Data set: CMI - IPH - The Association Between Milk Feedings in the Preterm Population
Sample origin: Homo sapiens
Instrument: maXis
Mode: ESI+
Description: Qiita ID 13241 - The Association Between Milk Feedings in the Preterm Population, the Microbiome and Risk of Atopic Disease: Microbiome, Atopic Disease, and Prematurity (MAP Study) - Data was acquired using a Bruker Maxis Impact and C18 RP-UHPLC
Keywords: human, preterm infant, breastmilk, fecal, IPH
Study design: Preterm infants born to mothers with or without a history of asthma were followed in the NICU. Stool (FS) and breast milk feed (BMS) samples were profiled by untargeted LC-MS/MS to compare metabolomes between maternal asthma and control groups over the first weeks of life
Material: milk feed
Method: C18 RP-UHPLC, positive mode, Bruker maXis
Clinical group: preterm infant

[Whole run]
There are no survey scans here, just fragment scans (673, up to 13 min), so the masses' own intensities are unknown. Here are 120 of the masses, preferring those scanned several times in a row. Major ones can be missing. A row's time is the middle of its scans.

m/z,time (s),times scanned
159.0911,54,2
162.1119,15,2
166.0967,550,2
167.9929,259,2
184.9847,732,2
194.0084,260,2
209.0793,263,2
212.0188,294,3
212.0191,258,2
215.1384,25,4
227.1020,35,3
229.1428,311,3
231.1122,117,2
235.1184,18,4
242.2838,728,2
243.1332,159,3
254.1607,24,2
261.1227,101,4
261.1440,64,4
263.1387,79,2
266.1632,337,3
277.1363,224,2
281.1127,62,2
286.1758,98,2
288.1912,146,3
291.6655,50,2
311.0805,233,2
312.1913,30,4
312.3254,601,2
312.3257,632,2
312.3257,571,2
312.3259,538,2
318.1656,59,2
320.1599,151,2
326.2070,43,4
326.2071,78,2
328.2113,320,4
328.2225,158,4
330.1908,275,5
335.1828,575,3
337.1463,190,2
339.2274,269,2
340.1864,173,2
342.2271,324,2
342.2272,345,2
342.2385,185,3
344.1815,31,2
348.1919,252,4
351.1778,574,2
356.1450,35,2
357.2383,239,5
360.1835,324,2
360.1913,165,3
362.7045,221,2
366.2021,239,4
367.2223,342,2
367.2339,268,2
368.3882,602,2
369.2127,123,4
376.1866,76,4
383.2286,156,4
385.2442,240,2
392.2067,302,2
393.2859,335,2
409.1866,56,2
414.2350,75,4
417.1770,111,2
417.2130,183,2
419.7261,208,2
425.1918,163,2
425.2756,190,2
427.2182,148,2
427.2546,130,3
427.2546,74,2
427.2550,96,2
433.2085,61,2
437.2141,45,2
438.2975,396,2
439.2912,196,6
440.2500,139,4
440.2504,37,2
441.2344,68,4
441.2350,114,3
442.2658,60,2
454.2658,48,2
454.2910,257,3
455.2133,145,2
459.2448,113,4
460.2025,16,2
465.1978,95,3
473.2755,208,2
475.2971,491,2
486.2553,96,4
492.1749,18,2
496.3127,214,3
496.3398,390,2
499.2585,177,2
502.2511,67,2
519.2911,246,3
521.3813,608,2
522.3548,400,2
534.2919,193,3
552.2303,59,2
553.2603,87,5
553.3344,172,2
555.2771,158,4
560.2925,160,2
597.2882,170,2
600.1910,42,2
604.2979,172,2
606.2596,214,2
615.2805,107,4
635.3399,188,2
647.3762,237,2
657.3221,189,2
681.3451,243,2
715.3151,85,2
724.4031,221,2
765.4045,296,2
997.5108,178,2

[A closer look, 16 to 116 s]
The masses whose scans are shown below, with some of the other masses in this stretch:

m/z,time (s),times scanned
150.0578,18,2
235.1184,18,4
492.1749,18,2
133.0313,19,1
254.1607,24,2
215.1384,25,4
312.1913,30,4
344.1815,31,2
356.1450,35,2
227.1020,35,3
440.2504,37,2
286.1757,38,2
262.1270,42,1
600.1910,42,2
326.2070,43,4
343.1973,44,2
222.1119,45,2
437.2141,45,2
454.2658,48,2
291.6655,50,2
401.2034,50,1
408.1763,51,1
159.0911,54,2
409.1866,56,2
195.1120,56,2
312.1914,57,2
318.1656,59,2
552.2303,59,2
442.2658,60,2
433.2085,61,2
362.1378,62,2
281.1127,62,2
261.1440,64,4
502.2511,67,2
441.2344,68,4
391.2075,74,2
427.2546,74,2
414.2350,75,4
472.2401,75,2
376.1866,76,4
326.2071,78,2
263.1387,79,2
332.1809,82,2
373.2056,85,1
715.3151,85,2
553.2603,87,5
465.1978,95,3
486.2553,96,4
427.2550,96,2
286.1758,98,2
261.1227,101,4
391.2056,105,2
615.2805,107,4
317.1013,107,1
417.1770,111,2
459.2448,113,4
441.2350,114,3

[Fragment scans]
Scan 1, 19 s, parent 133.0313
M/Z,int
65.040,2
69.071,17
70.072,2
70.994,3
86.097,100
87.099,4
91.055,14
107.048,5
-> Formula: undetermined. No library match.

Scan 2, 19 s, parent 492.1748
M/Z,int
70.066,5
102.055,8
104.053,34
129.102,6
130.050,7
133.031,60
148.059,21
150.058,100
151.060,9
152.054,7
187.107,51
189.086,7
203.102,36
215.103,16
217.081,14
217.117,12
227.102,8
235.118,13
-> By mass alone: 130.050 C5H8NO3+, 129.102 C6H13N2O+, 102.055 C4H8NO2+, 70.066 C4H8N+. Formula: undetermined. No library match.

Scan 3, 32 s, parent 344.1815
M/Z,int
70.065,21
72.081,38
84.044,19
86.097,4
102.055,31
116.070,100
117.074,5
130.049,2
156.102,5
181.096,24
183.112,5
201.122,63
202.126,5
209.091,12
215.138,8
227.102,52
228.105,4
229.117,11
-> Tentatively Glu-Val-Pro, CC(C)C(NC(=O)C(N)CCC(=O)O)C(=O)N1CCCC1C(=O)O or a related isomer (C15H25N3O6, [M+H]+). Likely class: Carboxylic acids and derivatives.
Peak assignments:
- 70.065 C4H8N+
- 72.081 C4H10N+
- 84.044 C4H6NO+
- 102.055 C4H8NO2+
- 116.070 C5H10NO2+
- 156.102 C8H14NO2+
- 181.096 C9H13N2O2+
- 183.112 C9H15N2O2+
- 201.122 C9H17N2O3+
- 209.091 C10H13N2O3+
- 215.138 C10H19N2O3+
- 227.102 C10H15N2O4+
- 229.117 C10H17N2O4+

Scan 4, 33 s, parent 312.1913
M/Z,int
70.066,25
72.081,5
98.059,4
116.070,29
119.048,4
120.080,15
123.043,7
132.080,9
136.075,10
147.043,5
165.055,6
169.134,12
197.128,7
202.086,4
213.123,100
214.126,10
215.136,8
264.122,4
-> [M+H]+ of C15H25N3O4; probably Val-pro-pro, CC(C)C(N)C(=O)N1CCCC1C(=O)N1CCCC1C(=O)O or a near isomer. Likely class: Polypeptides.
Peak assignments:
- 72.081 C4H10N+
- 98.059 C5H8NO+
- 116.070 C5H10NO2+
- 119.048 C8H7O+
- 120.080 C8H10N+
- 123.043 C7H7O2+
- 132.080 C9H10N+
- 136.075 C8H10NO+
- 147.043 C9H7O2+
- 165.055 C9H9O3+
- 197.128 C10H17N2O2+
- 213.123 C10H17N2O3+ (C5H9NO lost)

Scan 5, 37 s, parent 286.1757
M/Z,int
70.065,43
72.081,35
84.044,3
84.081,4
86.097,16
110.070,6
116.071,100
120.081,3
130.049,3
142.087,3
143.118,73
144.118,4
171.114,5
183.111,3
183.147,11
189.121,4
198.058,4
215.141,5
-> Tentatively Ala-Val-Pro, CC(N)C(=O)NC(C(=O)N1CCCC1C(=O)O)C(C)C or a related isomer (C13H23N3O4, [M+H]+). Likely class: Carboxylic acids and derivatives.
Peak assignments:
- 70.065 C4H8N+
- 72.081 C4H10N+
- 86.097 C5H12N+
- 110.070 C5H8N3+
- 116.071 C5H10NO2+
- 143.118 C7H15N2O+

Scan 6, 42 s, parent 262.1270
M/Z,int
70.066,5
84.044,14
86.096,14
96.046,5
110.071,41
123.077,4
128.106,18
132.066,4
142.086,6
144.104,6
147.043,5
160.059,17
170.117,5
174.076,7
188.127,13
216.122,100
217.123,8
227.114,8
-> C11H20NO6+; most likely C11H19NO6 as [M+H]+. No structure assigned. Likely class: Carboxylic acids and derivatives.
Peak assignments:
- 84.044 C4H6NO+
- 86.096 C5H12N+
- 128.106 C7H14NO+
- 142.086 C7H12NO2+
- 147.043 C9H7O2+
- 170.117 C9H16NO2+ (C2H4O4 lost)
- 174.076 C7H12NO4+ (C4H8O2 lost)
- 188.127 C9H18NO3+ (C2H2O3 lost)
- 216.122 C10H18NO4+ (CH2O2 lost)
Possible structures for C11H19NO6 [M+H]+ (probability):
- Leucinopine, CC(C)CC(NC(CCC(=O)O)C(=O)O)C(=O)O: 8%
- Isoleucinopine, CCC(C)C(NC(CCC(=O)O)C(=O)O)C(=O)O: 4%
- something else: 88%

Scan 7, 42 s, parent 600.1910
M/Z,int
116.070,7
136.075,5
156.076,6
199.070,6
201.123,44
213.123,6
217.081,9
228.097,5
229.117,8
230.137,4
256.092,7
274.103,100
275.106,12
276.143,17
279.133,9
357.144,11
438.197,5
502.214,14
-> C20H35N5O14P+; most likely C20H34N5O14P as [M+H]+. No structure assigned. Likely class: Polypeptides. This scan alone may not settle the call.
Peak assignments:
- 116.070 C5H10NO2+
- 156.076 C6H10N3O2+
- 201.123 C9H17N2O3+
- 217.081 C8H13N2O5+
- 228.097 C9H14N3O4+
- 229.117 C10H17N2O4+
- 502.214 C20H32N5O10+ (H3PO4 lost)

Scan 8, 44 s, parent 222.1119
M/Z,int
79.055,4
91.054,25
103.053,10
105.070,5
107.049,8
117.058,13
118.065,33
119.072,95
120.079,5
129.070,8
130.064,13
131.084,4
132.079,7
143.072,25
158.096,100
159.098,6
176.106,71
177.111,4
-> Tentatively 2-(2-oxopropylamino)-3-phenylpropanoic acid, CC(=O)CNC(Cc1ccccc1)C(=O)O (C12H15NO3, [M+H]+). Likely class: Carboxylic acids and derivatives.
Peak assignments:
- 91.054 C7H7+
- 103.053 C8H7+
- 105.070 C8H9+
- 107.049 C7H7O+
- 117.058 C8H7N+•
- 118.065 C8H8N+
- 119.072 C8H9N+•
- 129.070 C10H9+ (C2H7NO3 lost)
- 130.064 C9H8N+ (C3H8O3 lost)
- 132.079 C9H10N+ (C3H6O3 lost)
- 143.072 C10H9N+•
- 158.096 C11H12N+ (CH2O2 + H2O lost)
- 176.106 C11H14NO+ (CH2O2 lost)
Possible structures for C12H15NO3 [M+H]+ (probability):
- 2-(2-oxopropylamino)-3-phenylpropanoic acid, CC(=O)CNC(Cc1ccccc1)C(=O)O: 63%
- something else: 37%

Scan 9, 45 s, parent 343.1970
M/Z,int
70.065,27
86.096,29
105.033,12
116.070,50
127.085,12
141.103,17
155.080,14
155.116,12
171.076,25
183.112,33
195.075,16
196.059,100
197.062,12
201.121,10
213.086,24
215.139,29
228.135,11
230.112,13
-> Tentatively Leu-Asn-Pro, CC(C)CC(N)C(=O)NC(CC(N)=O)C(=O)N1CCCC1C(=O)O or a related isomer (C15H26N4O5, [M+H]+). Likely class: Polypeptides.
Peak assignments:
- 70.065 C4H8N+
- 86.096 C5H12N+
- 105.033 C7H5O+
- 116.070 C5H10NO2+
- 127.085 C6H11N2O+
- 171.076 C7H11N2O3+
- 183.112 C9H15N2O2+
- 195.075 C9H11N2O3+
- 196.059 C9H10NO4+
- 213.086 C9H13N2O4+
- 215.139 C10H19N2O3+
- 230.112 C9H16N3O4+
Possible structures for C15H26N4O5 [M+H]+ (probability):
- Leu-Asn-Pro, CC(C)CC(N)C(=O)NC(CC(N)=O)C(=O)N1CCCC1C(=O)O: 16%
- Ile-Asn-Pro, CCC(C)C(N)C(=O)NC(CC(N)=O)C(=O)N1CCCC1C(=O)O: 7%
- something else: 77%

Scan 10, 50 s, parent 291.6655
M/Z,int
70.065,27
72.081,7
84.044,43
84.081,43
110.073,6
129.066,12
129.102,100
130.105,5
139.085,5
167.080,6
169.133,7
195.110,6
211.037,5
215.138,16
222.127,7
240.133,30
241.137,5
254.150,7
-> By mass alone: 84.081 C5H10N+, 84.044 C4H6NO+, 72.081 C4H10N+, 70.065 C4H8N+. Formula: undetermined. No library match.

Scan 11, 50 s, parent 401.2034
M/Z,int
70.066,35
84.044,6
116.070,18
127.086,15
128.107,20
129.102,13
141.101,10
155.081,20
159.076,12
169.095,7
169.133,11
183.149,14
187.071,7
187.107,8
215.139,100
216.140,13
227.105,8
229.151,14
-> By mass alone: 159.076 C6H11N2O3+, 116.070 C5H10NO2+, 84.044 C4H6NO+, 70.066 C4H8N+. Formula: undetermined. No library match.

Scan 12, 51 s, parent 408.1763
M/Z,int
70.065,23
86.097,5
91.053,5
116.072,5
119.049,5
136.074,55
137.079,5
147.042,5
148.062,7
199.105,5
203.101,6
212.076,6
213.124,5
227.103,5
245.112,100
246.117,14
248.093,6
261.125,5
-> [M+H]+ of C19H25N3O7; probably Tyr-Pro-Glu, NC(Cc1ccc(O)cc1)C(=O)N1CCCC1C(=O)NC(CCC(=O)O)C(=O)O or a near isomer. Likely class: Polypeptides.
Peak assignments:
- 70.065 C4H8N+
- 86.097 C5H12N+
- 91.053 C7H7+
- 119.049 C8H7O+
- 136.074 C8H10NO+
- 203.101 C8H15N2O4+
- 212.076 C6H14NO7+
- 245.112 C10H17N2O5+

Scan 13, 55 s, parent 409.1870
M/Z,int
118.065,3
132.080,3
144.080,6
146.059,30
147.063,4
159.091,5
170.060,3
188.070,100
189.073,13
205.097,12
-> The ion is C22H25N4O4+. Likely class: Indoles and derivatives.
Peak assignments:
- 144.080 C10H10N+
- 146.059 C9H8NO+
- 159.091 C10H11N2+
- 188.070 C11H10NO2+
- 205.097 C11H13N2O2+

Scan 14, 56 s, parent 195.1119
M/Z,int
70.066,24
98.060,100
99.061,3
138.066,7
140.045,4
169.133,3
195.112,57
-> The ion is C10H15N2O2+. This scan alone may not settle the call.
Peak assignments:
- 98.060 C5H8NO+ (C5H7NO lost)
- 195.112 C10H15N2O2+ precursor

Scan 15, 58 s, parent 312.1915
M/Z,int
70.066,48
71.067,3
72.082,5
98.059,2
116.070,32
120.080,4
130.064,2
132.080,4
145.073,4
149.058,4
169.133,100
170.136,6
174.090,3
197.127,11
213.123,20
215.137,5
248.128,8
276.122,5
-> C15H25N3O4, [M+H]+: Val-pro-pro or an isomer (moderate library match). CC(C)C(N)C(=O)N1CCCC1C(=O)N1CCCC1C(=O)O. (Polypeptides).
Peak assignments:
- 70.066 C4H8N+
- 116.070 C5H10NO2+
- 169.133 C9H17N2O+
- 197.127 C10H17N2O2+
- 213.123 C10H17N2O3+ (C5H9NO lost)

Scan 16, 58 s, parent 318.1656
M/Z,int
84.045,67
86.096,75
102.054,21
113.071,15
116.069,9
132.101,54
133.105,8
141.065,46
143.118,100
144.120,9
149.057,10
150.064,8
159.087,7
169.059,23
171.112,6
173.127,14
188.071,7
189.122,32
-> C13H24N3O6+; most likely C13H23N3O6 as [M+H]+. No structure assigned.
Peak assignments:
- 84.045 C4H6NO+
- 86.096 C5H12N+
- 102.054 C4H8NO2+
- 113.071 C5H9N2O+
- 132.101 C6H14NO2+
- 141.065 C6H9N2O2+
- 143.118 C7H15N2O+
- 171.112 C8H15N2O2+
- 173.127 C8H17N2O2+
- 189.122 C8H17N2O3+
Possible structures for C13H23N3O6 [M+H]+ (probability):
- Glu-Gly-Leu, CC(C)CC(NC(=O)CNC(=O)C(N)CCC(=O)O)C(=O)O: 17%
- Glu-Gly-Ile, CCC(C)C(NC(=O)CNC(=O)C(N)CCC(=O)O)C(=O)O: 4%
- something else: 79%

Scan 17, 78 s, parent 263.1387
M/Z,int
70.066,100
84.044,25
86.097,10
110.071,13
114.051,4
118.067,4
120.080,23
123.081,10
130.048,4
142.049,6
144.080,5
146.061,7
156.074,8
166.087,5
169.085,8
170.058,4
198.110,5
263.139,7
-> Tentatively Prolylyphenylalanine, O=C(O)C(Cc1ccccc1)NC(=O)C1CCCN1 or a related isomer (C14H18N2O3, [M+H]+). Likely class: Carboxylic acids and derivatives.
Peak assignments:
- 70.066 C4H8N+
- 84.044 C4H6NO+
- 120.080 C8H10N+
- 142.049 C6H8NO3+
- 144.080 C10H10N+
- 166.087 C9H12NO2+ (C5H7NO lost)
- 169.085 C9H13O3+ (C5H6N2 lost)
- 263.139 C14H19N2O3+ precursor

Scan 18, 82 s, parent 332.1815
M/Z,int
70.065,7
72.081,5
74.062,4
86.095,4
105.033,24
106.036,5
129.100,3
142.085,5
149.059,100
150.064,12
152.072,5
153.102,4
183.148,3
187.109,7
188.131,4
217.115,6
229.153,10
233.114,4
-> Ion formula probably C14H26N3O6+. The call may need more than this one scan.
Peak assignments:
- 70.065 C4H8N+
- 72.081 C4H10N+
- 86.095 C5H12N+
- 105.033 C7H5O+
- 142.085 C7H12NO2+
- 149.059 C9H9O2+
- 229.153 C11H21N2O3+

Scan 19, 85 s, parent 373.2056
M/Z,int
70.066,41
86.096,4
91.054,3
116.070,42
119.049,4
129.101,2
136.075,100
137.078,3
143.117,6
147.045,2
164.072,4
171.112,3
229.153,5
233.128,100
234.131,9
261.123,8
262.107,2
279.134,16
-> By mass alone: 116.070 C5H10NO2+, 70.066 C4H8N+. Formula: undetermined. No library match.

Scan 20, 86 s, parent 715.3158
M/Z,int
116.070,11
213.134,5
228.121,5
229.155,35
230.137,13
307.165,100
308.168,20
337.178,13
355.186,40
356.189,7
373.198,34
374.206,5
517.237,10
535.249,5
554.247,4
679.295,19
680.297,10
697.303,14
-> Losses from the precursor: H2O to 697.303, 2 H2O to 679.295. By mass alone: 116.070 C5H10NO2+. Formula: undetermined. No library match.

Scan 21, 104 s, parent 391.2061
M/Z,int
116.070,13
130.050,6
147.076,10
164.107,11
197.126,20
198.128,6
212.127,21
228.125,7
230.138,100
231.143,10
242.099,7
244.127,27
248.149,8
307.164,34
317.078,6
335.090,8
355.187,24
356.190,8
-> C17H31N2O8+; most likely C17H30N2O8 as [M+H]+. No structure assigned. Likely class: Carboxylic acids and derivatives. This scan alone may not settle the call.
Peak assignments:
- 116.070 C5H10NO2+
- 130.050 C5H8NO3+
- 147.076 C5H11N2O3+
- 197.126 C10H17N2O2+
- 212.127 C11H18NO3+
- 230.138 C11H20NO4+
- 248.149 C11H22NO5+
- 307.164 C16H23N2O4+
Possible structures for C17H30N2O8 [M+H]+ (probability):
- CC(C)CC(NCC(=O)C(O)C(O)C(O)CO)C(=O)N1CCCC1C(=O)O (in silico): 14%
- something else: 86%

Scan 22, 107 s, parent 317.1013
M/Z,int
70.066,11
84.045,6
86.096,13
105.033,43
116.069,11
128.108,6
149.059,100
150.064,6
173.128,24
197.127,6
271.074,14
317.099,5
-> By mass alone: 86.096 C5H12N+, 70.066 C4H8N+. Formula: undetermined. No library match.

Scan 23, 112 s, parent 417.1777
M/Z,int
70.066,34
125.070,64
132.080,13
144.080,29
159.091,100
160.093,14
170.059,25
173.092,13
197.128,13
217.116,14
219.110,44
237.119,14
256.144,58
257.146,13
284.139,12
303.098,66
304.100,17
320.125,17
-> [M+H]+ of C20H24N4O6; probably O=C(O)CC(NC(=O)C(Cc1c[nH]c2ccccc12)NC(=O)C1CCCN1)C(=O)O or a near isomer.
Peak assignments:
- 125.070 C6H9N2O+
- 132.080 C9H10N+
- 144.080 C10H10N+
- 159.091 C10H11N2+
- 170.059 C11H8NO+
- 173.092 C7H13N2O3+
- 197.128 C10H17N2O2+
- 237.119 C7H17N4O5+
- 256.144 C15H18N3O+
- 284.139 C16H18N3O2+
- 303.098 C15H15N2O5+

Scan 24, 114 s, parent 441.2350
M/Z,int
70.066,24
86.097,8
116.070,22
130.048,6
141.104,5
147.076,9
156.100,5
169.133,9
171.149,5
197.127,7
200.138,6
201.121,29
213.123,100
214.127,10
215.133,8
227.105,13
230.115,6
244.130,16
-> C20H33N4O7+; most likely C20H32N4O7 as [M+H]+. No structure assigned.
Peak assignments:
- 70.066 C4H8N+
- 86.097 C5H12N+
- 116.070 C5H10NO2+
- 147.076 C5H11N2O3+
- 169.133 C9H17N2O+
- 171.149 C9H19N2O+
- 197.127 C10H17N2O2+
- 200.138 C9H18N3O2+
- 201.121 C9H17N2O3+
- 213.123 C10H17N2O3+
- 227.105 C15H15O2+

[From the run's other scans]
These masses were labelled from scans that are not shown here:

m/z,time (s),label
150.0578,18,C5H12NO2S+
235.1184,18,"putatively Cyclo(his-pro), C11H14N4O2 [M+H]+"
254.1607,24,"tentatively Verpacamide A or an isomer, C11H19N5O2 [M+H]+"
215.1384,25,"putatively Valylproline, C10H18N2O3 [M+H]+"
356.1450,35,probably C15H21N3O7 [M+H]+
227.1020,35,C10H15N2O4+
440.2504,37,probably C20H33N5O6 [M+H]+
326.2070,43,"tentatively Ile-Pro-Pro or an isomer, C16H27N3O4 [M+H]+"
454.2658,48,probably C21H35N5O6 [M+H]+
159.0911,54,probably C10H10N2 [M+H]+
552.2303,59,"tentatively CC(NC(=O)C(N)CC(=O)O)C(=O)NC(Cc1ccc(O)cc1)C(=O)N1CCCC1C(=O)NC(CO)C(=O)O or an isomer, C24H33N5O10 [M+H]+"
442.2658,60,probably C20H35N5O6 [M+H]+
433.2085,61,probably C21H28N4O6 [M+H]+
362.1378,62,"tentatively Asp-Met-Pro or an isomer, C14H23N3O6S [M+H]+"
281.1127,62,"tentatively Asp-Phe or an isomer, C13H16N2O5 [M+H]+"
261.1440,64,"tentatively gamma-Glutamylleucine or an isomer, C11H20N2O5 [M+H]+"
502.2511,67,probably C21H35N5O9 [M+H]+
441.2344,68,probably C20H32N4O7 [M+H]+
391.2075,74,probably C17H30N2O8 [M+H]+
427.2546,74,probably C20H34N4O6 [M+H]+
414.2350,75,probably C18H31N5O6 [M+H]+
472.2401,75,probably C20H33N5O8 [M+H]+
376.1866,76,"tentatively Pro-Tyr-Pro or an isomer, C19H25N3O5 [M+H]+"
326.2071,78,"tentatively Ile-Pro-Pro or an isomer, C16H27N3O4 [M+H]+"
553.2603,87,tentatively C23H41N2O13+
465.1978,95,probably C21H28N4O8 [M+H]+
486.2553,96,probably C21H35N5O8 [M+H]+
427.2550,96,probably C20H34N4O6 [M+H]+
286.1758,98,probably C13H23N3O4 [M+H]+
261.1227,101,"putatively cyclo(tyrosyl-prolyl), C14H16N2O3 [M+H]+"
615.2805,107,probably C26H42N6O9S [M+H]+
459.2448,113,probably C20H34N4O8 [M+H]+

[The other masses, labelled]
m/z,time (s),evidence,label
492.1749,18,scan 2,unassigned
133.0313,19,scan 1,unassigned
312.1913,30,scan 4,"likely Val-pro-pro or an isomer, C15H25N3O4 [M+H]+"
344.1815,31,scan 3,"tentatively Glu-Val-Pro or an isomer, C15H25N3O6 [M+H]+"
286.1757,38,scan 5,"tentatively Ala-Val-Pro or an isomer, C13H23N3O4 [M+H]+"
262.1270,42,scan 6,probably C11H19NO6 [M+H]+
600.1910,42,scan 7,probably C20H34N5O14P [M+H]+
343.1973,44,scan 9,"tentatively Leu-Asn-Pro or an isomer, C15H26N4O5 [M+H]+"
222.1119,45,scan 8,"tentatively 2-(2-oxopropylamino)-3-phenylpropanoic acid, C12H15NO3 [M+H]+"
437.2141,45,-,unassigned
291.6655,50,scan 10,unassigned
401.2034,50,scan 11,unassigned
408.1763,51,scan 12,"likely Tyr-Pro-Glu or an isomer, C19H25N3O7 [M+H]+"
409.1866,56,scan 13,C22H25N4O4+
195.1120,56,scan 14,probably C10H15N2O2+
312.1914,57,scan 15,"tentatively Val-pro-pro or an isomer, C15H25N3O4 [M+H]+"
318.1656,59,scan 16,probably C13H23N3O6 [M+H]+
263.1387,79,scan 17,"tentatively Prolylyphenylalanine or an isomer, C14H18N2O3 [M+H]+"
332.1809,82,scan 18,tentatively C14H26N3O6+
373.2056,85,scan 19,unassigned
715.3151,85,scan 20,unassigned
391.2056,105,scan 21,probably C17H30N2O8 [M+H]+
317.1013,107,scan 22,unassigned
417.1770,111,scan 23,"likely O=C(O)CC(NC(=O)C(Cc1c[nH]c2ccccc12)NC(=O)C1CCCN1)C(=O)O or an isomer, C20H24N4O6 [M+H]+"
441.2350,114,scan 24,probably C20H32N4O7 [M+H]+